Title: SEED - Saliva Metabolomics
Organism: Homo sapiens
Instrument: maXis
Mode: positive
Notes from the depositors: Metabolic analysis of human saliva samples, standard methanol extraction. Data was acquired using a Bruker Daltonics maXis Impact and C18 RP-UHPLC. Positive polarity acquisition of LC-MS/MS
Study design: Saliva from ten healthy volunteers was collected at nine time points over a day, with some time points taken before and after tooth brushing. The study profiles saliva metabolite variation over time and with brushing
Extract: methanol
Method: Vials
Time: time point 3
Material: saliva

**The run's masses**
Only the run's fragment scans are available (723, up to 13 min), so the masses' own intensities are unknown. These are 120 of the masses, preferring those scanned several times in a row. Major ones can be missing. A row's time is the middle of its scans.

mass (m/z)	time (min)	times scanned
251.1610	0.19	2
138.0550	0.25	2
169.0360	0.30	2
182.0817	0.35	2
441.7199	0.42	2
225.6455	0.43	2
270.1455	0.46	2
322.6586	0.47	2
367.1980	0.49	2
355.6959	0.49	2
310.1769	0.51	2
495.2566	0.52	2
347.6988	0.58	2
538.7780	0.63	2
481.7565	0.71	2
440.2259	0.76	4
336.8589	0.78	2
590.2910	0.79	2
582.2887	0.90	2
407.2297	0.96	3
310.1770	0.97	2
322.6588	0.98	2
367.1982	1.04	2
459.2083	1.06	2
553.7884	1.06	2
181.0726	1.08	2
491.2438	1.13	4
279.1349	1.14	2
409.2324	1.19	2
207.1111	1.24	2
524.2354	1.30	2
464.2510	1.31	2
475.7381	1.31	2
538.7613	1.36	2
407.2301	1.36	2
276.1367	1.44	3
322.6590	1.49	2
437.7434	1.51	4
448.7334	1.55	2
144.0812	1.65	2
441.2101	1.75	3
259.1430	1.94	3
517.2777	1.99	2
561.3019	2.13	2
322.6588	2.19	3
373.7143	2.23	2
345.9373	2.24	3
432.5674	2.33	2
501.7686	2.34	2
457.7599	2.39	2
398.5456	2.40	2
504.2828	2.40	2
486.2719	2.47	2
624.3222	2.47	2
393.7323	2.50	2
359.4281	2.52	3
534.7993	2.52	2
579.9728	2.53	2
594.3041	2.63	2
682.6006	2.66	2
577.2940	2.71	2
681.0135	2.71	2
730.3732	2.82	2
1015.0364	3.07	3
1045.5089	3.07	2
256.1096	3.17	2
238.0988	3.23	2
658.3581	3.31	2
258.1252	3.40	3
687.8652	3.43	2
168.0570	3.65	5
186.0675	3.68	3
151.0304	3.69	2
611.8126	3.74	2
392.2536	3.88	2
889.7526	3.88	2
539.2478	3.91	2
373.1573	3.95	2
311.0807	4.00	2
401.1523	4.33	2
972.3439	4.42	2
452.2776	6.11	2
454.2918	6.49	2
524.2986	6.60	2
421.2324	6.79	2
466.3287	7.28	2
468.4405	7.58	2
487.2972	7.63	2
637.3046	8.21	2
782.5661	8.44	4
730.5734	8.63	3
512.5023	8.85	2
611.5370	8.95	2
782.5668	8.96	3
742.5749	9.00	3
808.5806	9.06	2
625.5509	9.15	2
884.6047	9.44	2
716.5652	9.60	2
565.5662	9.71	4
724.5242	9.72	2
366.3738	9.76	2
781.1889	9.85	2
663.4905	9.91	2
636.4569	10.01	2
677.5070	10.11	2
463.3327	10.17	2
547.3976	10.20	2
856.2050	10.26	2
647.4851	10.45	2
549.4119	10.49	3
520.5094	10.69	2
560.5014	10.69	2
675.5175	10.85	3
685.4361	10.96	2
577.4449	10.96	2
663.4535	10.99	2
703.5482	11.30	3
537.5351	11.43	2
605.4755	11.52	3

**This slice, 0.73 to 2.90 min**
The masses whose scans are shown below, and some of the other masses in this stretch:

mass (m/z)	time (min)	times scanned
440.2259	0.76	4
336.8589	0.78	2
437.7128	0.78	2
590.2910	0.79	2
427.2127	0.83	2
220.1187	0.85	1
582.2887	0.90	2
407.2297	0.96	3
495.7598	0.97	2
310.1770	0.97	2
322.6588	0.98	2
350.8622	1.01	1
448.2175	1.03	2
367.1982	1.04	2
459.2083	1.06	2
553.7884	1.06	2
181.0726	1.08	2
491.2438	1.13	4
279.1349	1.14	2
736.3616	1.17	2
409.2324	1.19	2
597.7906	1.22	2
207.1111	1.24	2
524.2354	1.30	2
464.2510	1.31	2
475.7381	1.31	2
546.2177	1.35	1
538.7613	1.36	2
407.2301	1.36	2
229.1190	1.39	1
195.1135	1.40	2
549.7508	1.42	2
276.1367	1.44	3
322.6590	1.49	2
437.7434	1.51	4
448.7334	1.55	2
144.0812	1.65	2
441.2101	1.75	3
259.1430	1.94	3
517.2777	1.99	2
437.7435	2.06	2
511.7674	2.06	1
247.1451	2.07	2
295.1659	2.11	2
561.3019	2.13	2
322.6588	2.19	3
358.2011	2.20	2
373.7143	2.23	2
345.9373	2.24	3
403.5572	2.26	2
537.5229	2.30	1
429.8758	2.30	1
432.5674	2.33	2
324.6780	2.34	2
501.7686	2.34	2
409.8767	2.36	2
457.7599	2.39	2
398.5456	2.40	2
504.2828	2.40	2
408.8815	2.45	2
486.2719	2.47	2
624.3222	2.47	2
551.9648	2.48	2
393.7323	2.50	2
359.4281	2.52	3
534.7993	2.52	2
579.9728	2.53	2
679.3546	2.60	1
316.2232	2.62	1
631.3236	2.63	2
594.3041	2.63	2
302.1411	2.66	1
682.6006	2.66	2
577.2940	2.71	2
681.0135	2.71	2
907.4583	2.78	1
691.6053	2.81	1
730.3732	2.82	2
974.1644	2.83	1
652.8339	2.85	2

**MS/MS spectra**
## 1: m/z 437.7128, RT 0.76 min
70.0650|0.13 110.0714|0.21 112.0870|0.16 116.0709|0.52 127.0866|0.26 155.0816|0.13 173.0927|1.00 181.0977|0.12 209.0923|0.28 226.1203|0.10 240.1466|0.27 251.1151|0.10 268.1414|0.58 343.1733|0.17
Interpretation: Small ions: 116.0709 C5H10NO2+, 70.0650 C4H8N+.

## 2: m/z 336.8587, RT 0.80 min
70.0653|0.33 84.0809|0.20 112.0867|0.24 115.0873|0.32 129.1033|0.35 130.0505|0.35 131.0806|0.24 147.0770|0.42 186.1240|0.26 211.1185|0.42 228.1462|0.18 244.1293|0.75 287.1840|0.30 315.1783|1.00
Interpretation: Small ions: 131.0806 C5H11N2O2+, 115.0873 C5H11N2O+, 84.0809 C5H10N+, 70.0653 C4H8N+.

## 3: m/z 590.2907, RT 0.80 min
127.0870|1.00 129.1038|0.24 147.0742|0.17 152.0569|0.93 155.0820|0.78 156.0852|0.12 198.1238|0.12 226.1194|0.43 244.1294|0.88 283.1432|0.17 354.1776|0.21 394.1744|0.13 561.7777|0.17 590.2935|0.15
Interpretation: Small ions: 129.1038 C6H13N2O+.

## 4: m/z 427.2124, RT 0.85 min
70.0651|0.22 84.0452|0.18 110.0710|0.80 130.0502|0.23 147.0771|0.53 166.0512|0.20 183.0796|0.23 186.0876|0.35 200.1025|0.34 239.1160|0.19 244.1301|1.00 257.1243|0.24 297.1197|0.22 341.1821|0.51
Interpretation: Small ions: 130.0502 C5H8NO3+, 84.0452 C4H6NO+, 70.0651 C4H8N+.

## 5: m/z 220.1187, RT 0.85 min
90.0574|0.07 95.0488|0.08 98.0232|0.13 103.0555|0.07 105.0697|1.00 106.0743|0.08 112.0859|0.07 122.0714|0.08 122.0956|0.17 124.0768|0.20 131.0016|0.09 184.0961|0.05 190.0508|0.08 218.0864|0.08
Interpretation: Likely pantothenic acid, CC(C)(CO)C(O)C(=O)NCCC(=O)O (C9H17NO5, [M+H]+).
Chance of each structure for C9H17NO5 [M+H]+:
  0.74 pantothenic acid, CC(C)(CO)C(O)C(=O)NCCC(=O)O
  0.26 not listed
Peak formulas, by exact mass:
  95.0488 C6H7O+
  98.0232 C4H4NO2+
  103.0555 C8H7+
  105.0697 C8H9+
  122.0956 C8H12N+
  124.0768 C7H10NO+
  184.0961 C9H14NO3+

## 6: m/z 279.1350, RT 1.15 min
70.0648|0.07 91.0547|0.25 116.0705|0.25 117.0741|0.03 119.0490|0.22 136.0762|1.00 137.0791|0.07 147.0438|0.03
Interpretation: Level 3: C14H18N2O4 | [M+H]+ | tyrosyl-proline or isomer | NC(Cc1ccc(O)cc1)C(=O)N1CCCC1C(=O)O. Compound class: Organic acids and derivatives / Carboxylic acids and derivatives.
Peak formulas, by exact mass:
  70.0648 C4H8N+
  91.0547 C7H7+
  116.0705 C5H10NO2+
  119.0490 C8H7O+
  136.0762 C8H10NO+
  147.0438 C9H7O2+

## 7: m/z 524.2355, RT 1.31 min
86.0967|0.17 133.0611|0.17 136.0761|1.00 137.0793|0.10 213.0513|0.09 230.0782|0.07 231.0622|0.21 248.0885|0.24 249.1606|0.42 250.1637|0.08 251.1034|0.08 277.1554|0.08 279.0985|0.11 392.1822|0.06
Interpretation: Ion C23H34N5O9+, likely [M+H]+ of C23H33N5O9; structure open. Likely class: Polypeptides.
Peak formulas, by exact mass:
  86.0967 C5H12N+
  133.0611 C4H9N2O3+
  136.0761 C8H10NO+
  213.0513 C8H9N2O5+
  230.0782 C8H12N3O5+
  231.0622 C8H11N2O6+
  248.0885 C8H14N3O6+
  249.1606 C14H21N2O2+
  251.1034 C12H15N2O4+
  277.1554 C15H21N2O3+
  279.0985 C13H15N2O5+
  392.1822 C19H26N3O6+

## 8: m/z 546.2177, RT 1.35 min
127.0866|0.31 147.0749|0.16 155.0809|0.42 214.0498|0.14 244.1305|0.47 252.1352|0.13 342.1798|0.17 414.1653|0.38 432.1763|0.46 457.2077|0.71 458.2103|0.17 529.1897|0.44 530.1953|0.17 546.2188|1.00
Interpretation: Appears at about the same time as scan 7, and together they fit one molecule, C23H33N5O9, as [M+H]+ there and [M+Na]+ here. The ion is then C23H33N5NaO9+.
Chance of each structure for C23H33N5O9 [M+Na]+:
  0.08 CC(C)CC(N)C(=O)NC(Cc1ccc(O)cc1)C(=O)NC(CC(=O)O)C(=O)NC(CC(N)=O)C(=O)O (in silico)
  0.07 CCC(C)C(N)C(=O)NC(Cc1ccc(O)cc1)C(=O)NC(CC(=O)O)C(=O)NC(CC(N)=O)C(=O)O (in silico)
  0.85 not listed
Peak formulas, by exact mass:
  127.0866 C6H11N2O+
  155.0809 C7H11N2O2+
  529.1897 C23H30N4NaO9+
  546.2188 C23H33N5NaO9+ (precursor)

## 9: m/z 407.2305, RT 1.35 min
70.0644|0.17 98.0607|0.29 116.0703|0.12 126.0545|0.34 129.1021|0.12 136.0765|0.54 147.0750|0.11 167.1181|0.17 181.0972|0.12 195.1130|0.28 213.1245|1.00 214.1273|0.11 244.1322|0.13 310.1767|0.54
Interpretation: Ion C20H31N4O5+, likely [M+H]+ of C20H30N4O5; structure open.
Chance of each structure for C20H30N4O5 [M+H]+:
  0.19 O=C(O)C1CCCN1C(=O)C1CCCN1C(=O)C1CCCN1C(=O)C1CCCN1 (in silico)
  0.06 O=C(OC(=O)C1CCCN1C(=O)C1CCCN1)C1CCCN1C(=O)C1CCCN1
  0.75 not listed
Peak formulas, by exact mass:
  70.0644 C4H8N+
  98.0607 C5H8NO+
  116.0703 C5H10NO2+
  126.0545 C6H8NO2+
  129.1021 C6H13N2O+
  136.0765 C8H10NO+
  167.1181 C9H15N2O+
  181.0972 C9H13N2O2+
  195.1130 C10H15N2O2+
  213.1245 C10H17N2O3+
  244.1322 C15H18NO2+
  310.1767 C15H24N3O4+

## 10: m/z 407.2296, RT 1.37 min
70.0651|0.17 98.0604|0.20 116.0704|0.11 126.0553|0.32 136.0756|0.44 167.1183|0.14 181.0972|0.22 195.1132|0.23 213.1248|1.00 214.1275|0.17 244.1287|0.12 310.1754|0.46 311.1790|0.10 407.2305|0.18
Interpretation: Ion C20H31N4O5+, likely [M+H]+ of C20H30N4O5; structure open.
Chance of each structure for C20H30N4O5 [M+H]+:
  0.19 O=C(O)C1CCCN1C(=O)C1CCCN1C(=O)C1CCCN1C(=O)C1CCCN1 (in silico)
  0.06 O=C(OC(=O)C1CCCN1C(=O)C1CCCN1)C1CCCN1C(=O)C1CCCN1
  0.75 not listed
Peak formulas, by exact mass:
  70.0651 C4H8N+
  98.0604 C5H8NO+
  116.0704 C5H10NO2+
  126.0553 C6H8NO2+
  136.0756 C8H10NO+
  167.1183 C9H15N2O+
  181.0972 C9H13N2O2+
  195.1132 C10H15N2O2+
  213.1248 C10H17N2O3+
  244.1287 C10H18N3O4+
  310.1754 C15H24N3O4+
  407.2305 C20H31N4O5+ (precursor)

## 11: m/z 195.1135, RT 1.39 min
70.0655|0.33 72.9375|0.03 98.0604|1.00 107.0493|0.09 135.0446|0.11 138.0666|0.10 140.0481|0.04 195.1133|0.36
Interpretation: Ion formula C10H15N2O2+; adduct and structure open.
Peak formulas, by exact mass:
  70.0655 C4H8N+
  98.0604 C5H8NO+
  107.0493 C7H7O+
  135.0446 C8H7O2+
  195.1133 C10H15N2O2+ (precursor)

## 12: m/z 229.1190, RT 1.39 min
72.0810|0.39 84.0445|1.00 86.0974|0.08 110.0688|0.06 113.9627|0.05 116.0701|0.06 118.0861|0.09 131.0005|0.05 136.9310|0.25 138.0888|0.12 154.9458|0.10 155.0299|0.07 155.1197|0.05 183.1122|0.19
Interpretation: Ion C10H17N2O4+, likely [M+H]+ of C10H16N2O4; structure open. Likely class: Carboxylic acids and derivatives.
Chance of each structure:
  0.08 Pyroglutamylvaline, CC(C)C(NC(=O)C1CCC(=O)N1)C(=O)O as [M+H]+
  0.05 H-glu-val-oh, CC(C)C(NC(=O)C(N)CCC(=O)O)C(=O)O as [M+H-H2O]+
  0.87 not listed
Peak formulas, by exact mass:
  72.0810 C4H10N+
  84.0445 C4H6NO+
  86.0974 C5H12N+
  116.0701 C5H10NO2+
  118.0861 C5H12NO2+
  183.1122 C9H15N2O2+

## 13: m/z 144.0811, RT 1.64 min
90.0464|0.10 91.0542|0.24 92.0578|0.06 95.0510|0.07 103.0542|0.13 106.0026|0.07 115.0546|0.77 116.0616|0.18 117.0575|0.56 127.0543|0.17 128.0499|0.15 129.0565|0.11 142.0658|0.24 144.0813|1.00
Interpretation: Ion formula C10H10N+; adduct and structure open. Likely class: Indoles and derivatives.
Peak formulas, by exact mass:
  91.0542 C7H7+
  103.0542 C8H7+
  115.0546 C9H7+
  127.0543 C10H7+
  128.0499 C9H6N+
  144.0813 C10H10N+ (precursor)

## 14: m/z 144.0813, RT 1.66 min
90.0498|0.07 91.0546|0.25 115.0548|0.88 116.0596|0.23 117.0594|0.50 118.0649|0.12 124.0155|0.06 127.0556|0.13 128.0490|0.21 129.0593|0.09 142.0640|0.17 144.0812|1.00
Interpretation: Ion formula C10H10N+; adduct and structure open. Likely class: Indoles and derivatives.
Peak formulas, by exact mass:
  91.0546 C7H7+
  115.0548 C9H7+
  127.0556 C10H7+
  128.0490 C9H6N+
  144.0812 C10H10N+ (precursor)

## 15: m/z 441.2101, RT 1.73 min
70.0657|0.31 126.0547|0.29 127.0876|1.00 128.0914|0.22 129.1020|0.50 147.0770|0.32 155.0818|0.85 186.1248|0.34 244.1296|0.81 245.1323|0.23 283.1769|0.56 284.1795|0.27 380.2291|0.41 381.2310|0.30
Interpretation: Ion C18H29N6O7+, likely [M+H]+ of C18H28N6O7; structure open.
Chance of each structure for C18H28N6O7 [M+H]+:
  0.17 NC(=O)CCC(NC(=O)C1CCCN1C(=O)C1CCCN1C(=O)CNC(N)=O)C(=O)O (in silico)
  0.83 not listed
Peak formulas, by exact mass:
  70.0657 C4H8N+
  126.0547 C6H8NO2+
  127.0876 C6H11N2O+
  129.1020 C6H13N2O+
  147.0770 C5H11N2O3+
  155.0818 C7H11N2O2+
  186.1248 C8H16N3O2+
  244.1296 C10H18N3O4+

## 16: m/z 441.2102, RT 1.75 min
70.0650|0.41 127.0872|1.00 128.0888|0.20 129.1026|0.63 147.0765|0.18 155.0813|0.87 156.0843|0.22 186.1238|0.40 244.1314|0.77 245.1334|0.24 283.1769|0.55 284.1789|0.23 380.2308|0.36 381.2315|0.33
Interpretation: Ion C18H29N6O7+, likely [M+H]+ of C18H28N6O7; structure open.
Chance of each structure for C18H28N6O7 [M+H]+:
  0.17 NC(=O)CCC(NC(=O)C1CCCN1C(=O)C1CCCN1C(=O)CNC(N)=O)C(=O)O (in silico)
  0.83 not listed
Peak formulas, by exact mass:
  70.0650 C4H8N+
  127.0872 C6H11N2O+
  129.1026 C6H13N2O+
  147.0765 C5H11N2O3+
  155.0813 C7H11N2O2+
  186.1238 C8H16N3O2+

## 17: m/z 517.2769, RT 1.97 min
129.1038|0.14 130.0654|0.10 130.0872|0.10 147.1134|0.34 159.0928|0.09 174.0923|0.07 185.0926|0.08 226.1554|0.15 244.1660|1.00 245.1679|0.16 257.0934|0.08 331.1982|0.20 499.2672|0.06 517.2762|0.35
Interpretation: Ion C25H37N6O6+, likely [M+H]+ of C25H36N6O6; structure open. Likely class: Polypeptides.
Chance of each structure for C25H36N6O6 [M+H]+:
  0.22 NCCCCC(NC(=O)C1CCCN1C(=O)C(CO)NC(=O)C(N)Cc1c[nH]c2ccccc12)C(=O)O (in silico)
  0.78 not listed
Peak formulas, by exact mass:
  129.1038 C6H13N2O+
  130.0654 C9H8N+
  130.0872 C6H12NO2+
  147.1134 C6H15N2O2+
  159.0928 C10H11N2+
  174.0923 C11H12NO+
  185.0926 C8H13N2O3+
  226.1554 C11H20N3O2+
  244.1660 C11H22N3O3+
  257.0934 C14H13N2O3+
  331.1982 C14H27N4O5+
  499.2672 C25H35N6O5+
  517.2762 C25H37N6O6+ (precursor)

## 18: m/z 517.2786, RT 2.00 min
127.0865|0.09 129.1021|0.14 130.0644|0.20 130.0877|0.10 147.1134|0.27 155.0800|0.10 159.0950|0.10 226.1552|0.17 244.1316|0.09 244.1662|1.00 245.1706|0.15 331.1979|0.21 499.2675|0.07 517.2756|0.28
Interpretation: Ion C25H37N6O6+, likely [M+H]+ of C25H36N6O6; structure open. Likely class: Polypeptides.
Chance of each structure for C25H36N6O6 [M+H]+:
  0.22 NCCCCC(NC(=O)C1CCCN1C(=O)C(CO)NC(=O)C(N)Cc1c[nH]c2ccccc12)C(=O)O (in silico)
  0.78 not listed
Peak formulas, by exact mass:
  127.0865 C6H11N2O+
  129.1021 C6H13N2O+
  130.0644 C9H8N+
  130.0877 C6H12NO2+
  147.1134 C6H15N2O2+
  226.1552 C11H20N3O2+
  244.1662 C11H22N3O3+
  331.1979 C14H27N4O5+
  499.2675 C25H35N6O5+
  517.2756 C25H37N6O6+ (precursor)

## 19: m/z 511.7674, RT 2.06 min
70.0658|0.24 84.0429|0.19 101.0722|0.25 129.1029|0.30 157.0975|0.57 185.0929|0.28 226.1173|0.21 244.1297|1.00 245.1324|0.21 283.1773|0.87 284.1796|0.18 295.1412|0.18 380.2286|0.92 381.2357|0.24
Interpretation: Small ions: 101.0722 C4H9N2O+, 70.0658 C4H8N+.

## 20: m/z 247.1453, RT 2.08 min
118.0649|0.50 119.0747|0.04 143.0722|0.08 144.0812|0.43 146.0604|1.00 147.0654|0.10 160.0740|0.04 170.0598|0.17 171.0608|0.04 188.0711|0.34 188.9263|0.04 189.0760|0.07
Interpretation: Ion formula C14H19N2O2+; adduct and structure open. Likely class: Carboxylic acids and derivatives.
Peak formulas, by exact mass:
  118.0649 C8H8N+
  144.0812 C10H10N+
  146.0604 C9H8NO+
  170.0598 C11H8NO+
  188.0711 C11H10NO2+

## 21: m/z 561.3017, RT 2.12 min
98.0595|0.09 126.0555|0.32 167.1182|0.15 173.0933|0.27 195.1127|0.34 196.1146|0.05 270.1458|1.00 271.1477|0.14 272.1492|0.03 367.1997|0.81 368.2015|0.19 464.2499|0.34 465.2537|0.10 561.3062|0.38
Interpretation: Ion C27H41N6O7+, likely [M+H]+ of C27H40N6O7; structure open. Likely class: Polypeptides.
Chance of each structure for C27H40N6O7 [M+H]+:
  0.20 O=C(O)CNC(=O)C1CCCN1C(=O)C1CCCN1C(=O)C1CCCN1C(=O)C1CCCN1C(=O)C1CCCN1 (in silico)
  0.03 O=C(O)C1CCCN1C(=O)CNC(=O)C1CCCN1C(=O)C1CCCN1C(=O)C1CCCN1C(=O)C1CCCN1 (in silico)
  0.77 not listed
Peak formulas, by exact mass:
  98.0595 C5H8NO+
  126.0555 C6H8NO2+
  167.1182 C9H15N2O+
  173.0933 C7H13N2O3+
  195.1127 C10H15N2O2+
  270.1458 C12H20N3O4+
  464.2499 C22H34N5O6+
  561.3062 C27H41N6O7+ (precursor)

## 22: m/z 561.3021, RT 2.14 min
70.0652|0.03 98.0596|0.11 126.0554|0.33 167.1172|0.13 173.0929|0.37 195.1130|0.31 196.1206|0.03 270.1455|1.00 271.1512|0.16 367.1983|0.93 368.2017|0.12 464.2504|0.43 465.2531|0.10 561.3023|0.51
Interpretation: Ion C27H41N6O7+, likely [M+H]+ of C27H40N6O7; structure open. Likely class: Polypeptides.
Chance of each structure for C27H40N6O7 [M+H]+:
  0.20 O=C(O)CNC(=O)C1CCCN1C(=O)C1CCCN1C(=O)C1CCCN1C(=O)C1CCCN1C(=O)C1CCCN1 (in silico)
  0.03 O=C(O)C1CCCN1C(=O)CNC(=O)C1CCCN1C(=O)C1CCCN1C(=O)C1CCCN1C(=O)C1CCCN1 (in silico)
  0.77 not listed
Peak formulas, by exact mass:
  98.0596 C5H8NO+
  126.0554 C6H8NO2+
  167.1172 C9H15N2O+
  173.0929 C7H13N2O3+
  195.1130 C10H15N2O2+
  270.1455 C12H20N3O4+
  367.1983 C17H27N4O5+
  464.2504 C22H34N5O6+
  561.3023 C27H41N6O7+ (precursor)

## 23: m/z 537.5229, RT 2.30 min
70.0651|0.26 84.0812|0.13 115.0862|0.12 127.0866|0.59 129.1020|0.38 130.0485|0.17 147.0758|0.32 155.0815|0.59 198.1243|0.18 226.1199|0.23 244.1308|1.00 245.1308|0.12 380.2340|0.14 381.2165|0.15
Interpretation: Small ions: 147.0758 C5H11N2O3+, 115.0862 C5H11N2O+, 84.0812 C5H10N+, 70.0651 C4H8N+.

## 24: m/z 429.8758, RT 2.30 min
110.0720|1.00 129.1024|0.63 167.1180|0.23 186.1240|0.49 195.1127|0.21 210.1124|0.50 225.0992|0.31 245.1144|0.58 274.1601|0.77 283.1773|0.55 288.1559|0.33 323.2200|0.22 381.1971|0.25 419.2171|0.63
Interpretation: Unknown.

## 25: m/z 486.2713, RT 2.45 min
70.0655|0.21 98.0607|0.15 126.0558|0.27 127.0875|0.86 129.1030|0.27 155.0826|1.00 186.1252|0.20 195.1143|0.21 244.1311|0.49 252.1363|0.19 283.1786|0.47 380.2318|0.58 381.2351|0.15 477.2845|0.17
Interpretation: Ion formula C25H36N5O5+; adduct and structure open. Another ion of the same compound would help confirm this.
Peak formulas, by exact mass:
  70.0655 C4H8N+
  98.0607 C5H8NO+
  126.0558 C6H8NO2+
  127.0875 C6H11N2O+
  129.1030 C6H13N2O+
  155.0826 C7H11N2O2+
  195.1143 C10H15N2O2+

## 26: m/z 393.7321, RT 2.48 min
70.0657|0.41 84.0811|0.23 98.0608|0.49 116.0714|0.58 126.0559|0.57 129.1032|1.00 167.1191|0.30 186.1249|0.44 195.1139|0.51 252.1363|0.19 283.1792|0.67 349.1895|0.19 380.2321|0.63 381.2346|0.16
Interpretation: Small ions: 116.0714 C5H10NO2+, 84.0811 C5H10N+, 70.0657 C4H8N+.

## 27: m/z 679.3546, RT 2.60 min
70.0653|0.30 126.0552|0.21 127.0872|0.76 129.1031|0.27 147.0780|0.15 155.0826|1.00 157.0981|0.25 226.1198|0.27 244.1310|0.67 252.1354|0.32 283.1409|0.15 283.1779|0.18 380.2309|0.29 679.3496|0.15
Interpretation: Small ions: 70.0653 C4H8N+.

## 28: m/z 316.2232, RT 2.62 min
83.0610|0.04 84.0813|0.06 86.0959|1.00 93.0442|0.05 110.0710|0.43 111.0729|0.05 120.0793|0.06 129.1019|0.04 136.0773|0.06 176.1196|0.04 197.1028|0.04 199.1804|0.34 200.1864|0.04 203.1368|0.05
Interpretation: Ion C15H30N3O4+, likely [M+H]+ of C15H29N3O4; structure open.
Chance of each structure for C15H29N3O4 [M+H]+:
  0.06 Leu-Leu-Ala, CC(C)CC(N)C(=O)NC(CC(C)C)C(=O)NC(C)C(=O)O
  0.05 Leu-Ala-Leu, CC(C)CC(N)C(=O)NC(C)C(=O)NC(CC(C)C)C(=O)O
  0.04 Leu-Ile-Ala, CCC(C)C(NC(=O)C(N)CC(C)C)C(=O)NC(C)C(=O)O
  0.85 not listed
Peak formulas, by exact mass:
  84.0813 C5H10N+
  86.0959 C5H12N+
  93.0442 C5H5N2+
  110.0710 C5H8N3+
  136.0773 C8H10NO+
  199.1804 C11H23N2O+

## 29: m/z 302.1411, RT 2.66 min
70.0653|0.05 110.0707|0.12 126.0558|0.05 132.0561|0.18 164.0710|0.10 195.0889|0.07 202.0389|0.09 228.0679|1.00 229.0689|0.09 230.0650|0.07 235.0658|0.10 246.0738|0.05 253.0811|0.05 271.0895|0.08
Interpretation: Ion C14H24NO4S+, likely [M+H]+ of C14H23NO4S; structure open.
Chance of each structure for C14H23NO4S [M+H]+:
  0.38 Sulfonterol, CC(C)(C)NCC(O)c1ccc(O)c(CS(C)(=O)=O)c1
  0.09 CC(NC(C)(C)C)C(O)c1ccc(O)c(S(C)(=O)=O)c1 (in silico)
  0.53 not listed
Peak formulas, by exact mass:
  70.0653 C4H8N+
  126.0558 C6H8NO2+
  164.0710 C9H10NO2+
  228.0679 C10H14NO3S+

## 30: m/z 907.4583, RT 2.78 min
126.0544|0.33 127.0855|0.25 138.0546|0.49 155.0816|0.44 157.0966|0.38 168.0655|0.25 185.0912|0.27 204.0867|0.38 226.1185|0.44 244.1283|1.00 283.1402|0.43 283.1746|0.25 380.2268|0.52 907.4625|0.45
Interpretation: Unknown.

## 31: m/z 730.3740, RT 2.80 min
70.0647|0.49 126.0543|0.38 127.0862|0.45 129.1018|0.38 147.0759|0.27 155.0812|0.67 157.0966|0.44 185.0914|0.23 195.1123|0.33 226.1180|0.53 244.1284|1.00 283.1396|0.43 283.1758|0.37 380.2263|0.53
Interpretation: Small ions: 147.0759 C5H11N2O3+, 70.0647 C4H8N+.

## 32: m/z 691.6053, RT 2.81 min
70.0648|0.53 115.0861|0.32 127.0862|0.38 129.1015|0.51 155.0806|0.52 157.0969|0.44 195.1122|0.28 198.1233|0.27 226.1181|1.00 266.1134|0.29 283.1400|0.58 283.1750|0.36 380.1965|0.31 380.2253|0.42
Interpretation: Small ions: 115.0861 C5H11N2O+, 70.0648 C4H8N+.

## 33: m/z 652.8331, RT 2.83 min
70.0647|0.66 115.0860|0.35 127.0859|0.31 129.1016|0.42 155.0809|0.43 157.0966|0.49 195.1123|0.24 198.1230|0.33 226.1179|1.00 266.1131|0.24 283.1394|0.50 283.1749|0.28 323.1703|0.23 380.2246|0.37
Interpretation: Small ions: 115.0860 C5H11N2O+, 70.0647 C4H8N+.

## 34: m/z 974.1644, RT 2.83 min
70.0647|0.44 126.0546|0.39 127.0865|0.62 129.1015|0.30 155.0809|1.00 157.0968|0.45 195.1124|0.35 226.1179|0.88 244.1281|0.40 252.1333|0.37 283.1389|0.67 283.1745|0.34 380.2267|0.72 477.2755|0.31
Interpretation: Small ions: 70.0647 C4H8N+.

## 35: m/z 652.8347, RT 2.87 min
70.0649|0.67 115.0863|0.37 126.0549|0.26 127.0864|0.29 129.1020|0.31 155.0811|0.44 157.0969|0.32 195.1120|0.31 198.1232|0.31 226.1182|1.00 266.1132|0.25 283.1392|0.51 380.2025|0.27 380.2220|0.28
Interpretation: Small ions: 115.0863 C5H11N2O+, 70.0649 C4H8N+.

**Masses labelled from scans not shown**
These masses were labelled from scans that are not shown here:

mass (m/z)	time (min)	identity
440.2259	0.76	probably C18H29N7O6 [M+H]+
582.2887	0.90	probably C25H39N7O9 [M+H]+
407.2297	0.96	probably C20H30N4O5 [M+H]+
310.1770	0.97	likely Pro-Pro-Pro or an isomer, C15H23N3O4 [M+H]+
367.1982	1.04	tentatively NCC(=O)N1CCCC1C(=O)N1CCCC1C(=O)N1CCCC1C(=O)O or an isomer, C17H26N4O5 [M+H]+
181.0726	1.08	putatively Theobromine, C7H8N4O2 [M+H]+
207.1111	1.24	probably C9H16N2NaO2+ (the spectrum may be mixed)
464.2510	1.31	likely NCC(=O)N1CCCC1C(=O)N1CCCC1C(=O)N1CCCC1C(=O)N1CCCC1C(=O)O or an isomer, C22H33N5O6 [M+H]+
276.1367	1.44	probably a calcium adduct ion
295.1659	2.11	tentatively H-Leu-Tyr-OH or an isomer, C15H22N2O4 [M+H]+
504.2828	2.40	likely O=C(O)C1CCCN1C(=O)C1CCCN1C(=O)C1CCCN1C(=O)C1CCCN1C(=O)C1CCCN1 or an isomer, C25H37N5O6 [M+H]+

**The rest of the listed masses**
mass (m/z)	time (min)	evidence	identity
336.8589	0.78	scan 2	no label
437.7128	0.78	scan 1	no label
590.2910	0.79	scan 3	no label
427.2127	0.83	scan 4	no label
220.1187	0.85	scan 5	likely pantothenic acid, C9H17NO5 [M+H]+
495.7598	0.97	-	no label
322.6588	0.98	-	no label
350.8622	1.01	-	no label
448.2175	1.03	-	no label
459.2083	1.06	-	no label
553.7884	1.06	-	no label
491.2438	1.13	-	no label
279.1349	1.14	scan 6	tentatively tyrosyl-proline or an isomer, C14H18N2O4 [M+H]+
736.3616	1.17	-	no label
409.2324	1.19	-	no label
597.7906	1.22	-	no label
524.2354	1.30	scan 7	probably C23H33N5O9 [M+H]+
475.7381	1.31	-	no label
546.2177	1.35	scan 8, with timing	probably [M+Na]+ of the molecule that gives 524.2354 (C23H33N5O9)
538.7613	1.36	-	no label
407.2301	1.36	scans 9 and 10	probably C20H30N4O5 [M+H]+
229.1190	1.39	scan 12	probably C10H16N2O4 [M+H]+
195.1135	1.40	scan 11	C10H15N2O2+
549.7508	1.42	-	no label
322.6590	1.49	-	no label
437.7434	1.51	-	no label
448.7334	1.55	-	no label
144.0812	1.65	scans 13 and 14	C10H10N+
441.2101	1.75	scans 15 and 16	probably C18H28N6O7 [M+H]+
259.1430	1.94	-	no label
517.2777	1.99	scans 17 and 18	probably C25H36N6O6 [M+H]+
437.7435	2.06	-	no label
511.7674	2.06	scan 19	no label
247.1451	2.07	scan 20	C14H19N2O2+
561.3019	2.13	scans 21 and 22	probably C27H40N6O7 [M+H]+
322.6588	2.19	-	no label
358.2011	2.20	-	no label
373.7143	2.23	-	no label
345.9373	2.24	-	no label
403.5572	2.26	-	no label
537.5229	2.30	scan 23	no label
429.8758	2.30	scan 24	no label
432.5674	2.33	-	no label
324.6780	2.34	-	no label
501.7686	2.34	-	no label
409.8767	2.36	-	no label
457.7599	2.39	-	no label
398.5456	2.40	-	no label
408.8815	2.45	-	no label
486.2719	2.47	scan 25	probably C25H36N5O5+
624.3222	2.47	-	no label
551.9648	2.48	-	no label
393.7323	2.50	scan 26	no label
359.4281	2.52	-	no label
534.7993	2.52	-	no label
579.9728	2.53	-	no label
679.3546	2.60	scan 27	no label
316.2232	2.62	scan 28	probably C15H29N3O4 [M+H]+
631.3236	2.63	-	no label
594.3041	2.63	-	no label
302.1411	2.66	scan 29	probably C14H23NO4S [M+H]+
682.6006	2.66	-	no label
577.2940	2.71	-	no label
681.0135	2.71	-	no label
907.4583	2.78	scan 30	no label
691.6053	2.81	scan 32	no label
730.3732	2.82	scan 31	no label
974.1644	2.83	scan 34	no label
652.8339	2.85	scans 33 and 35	no label

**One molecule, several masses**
- At 1.30 min, 2 masses probably come from one molecule, C23H33N5O9: 524.2354 [M+H]+ and 546.2177 [M+Na]+.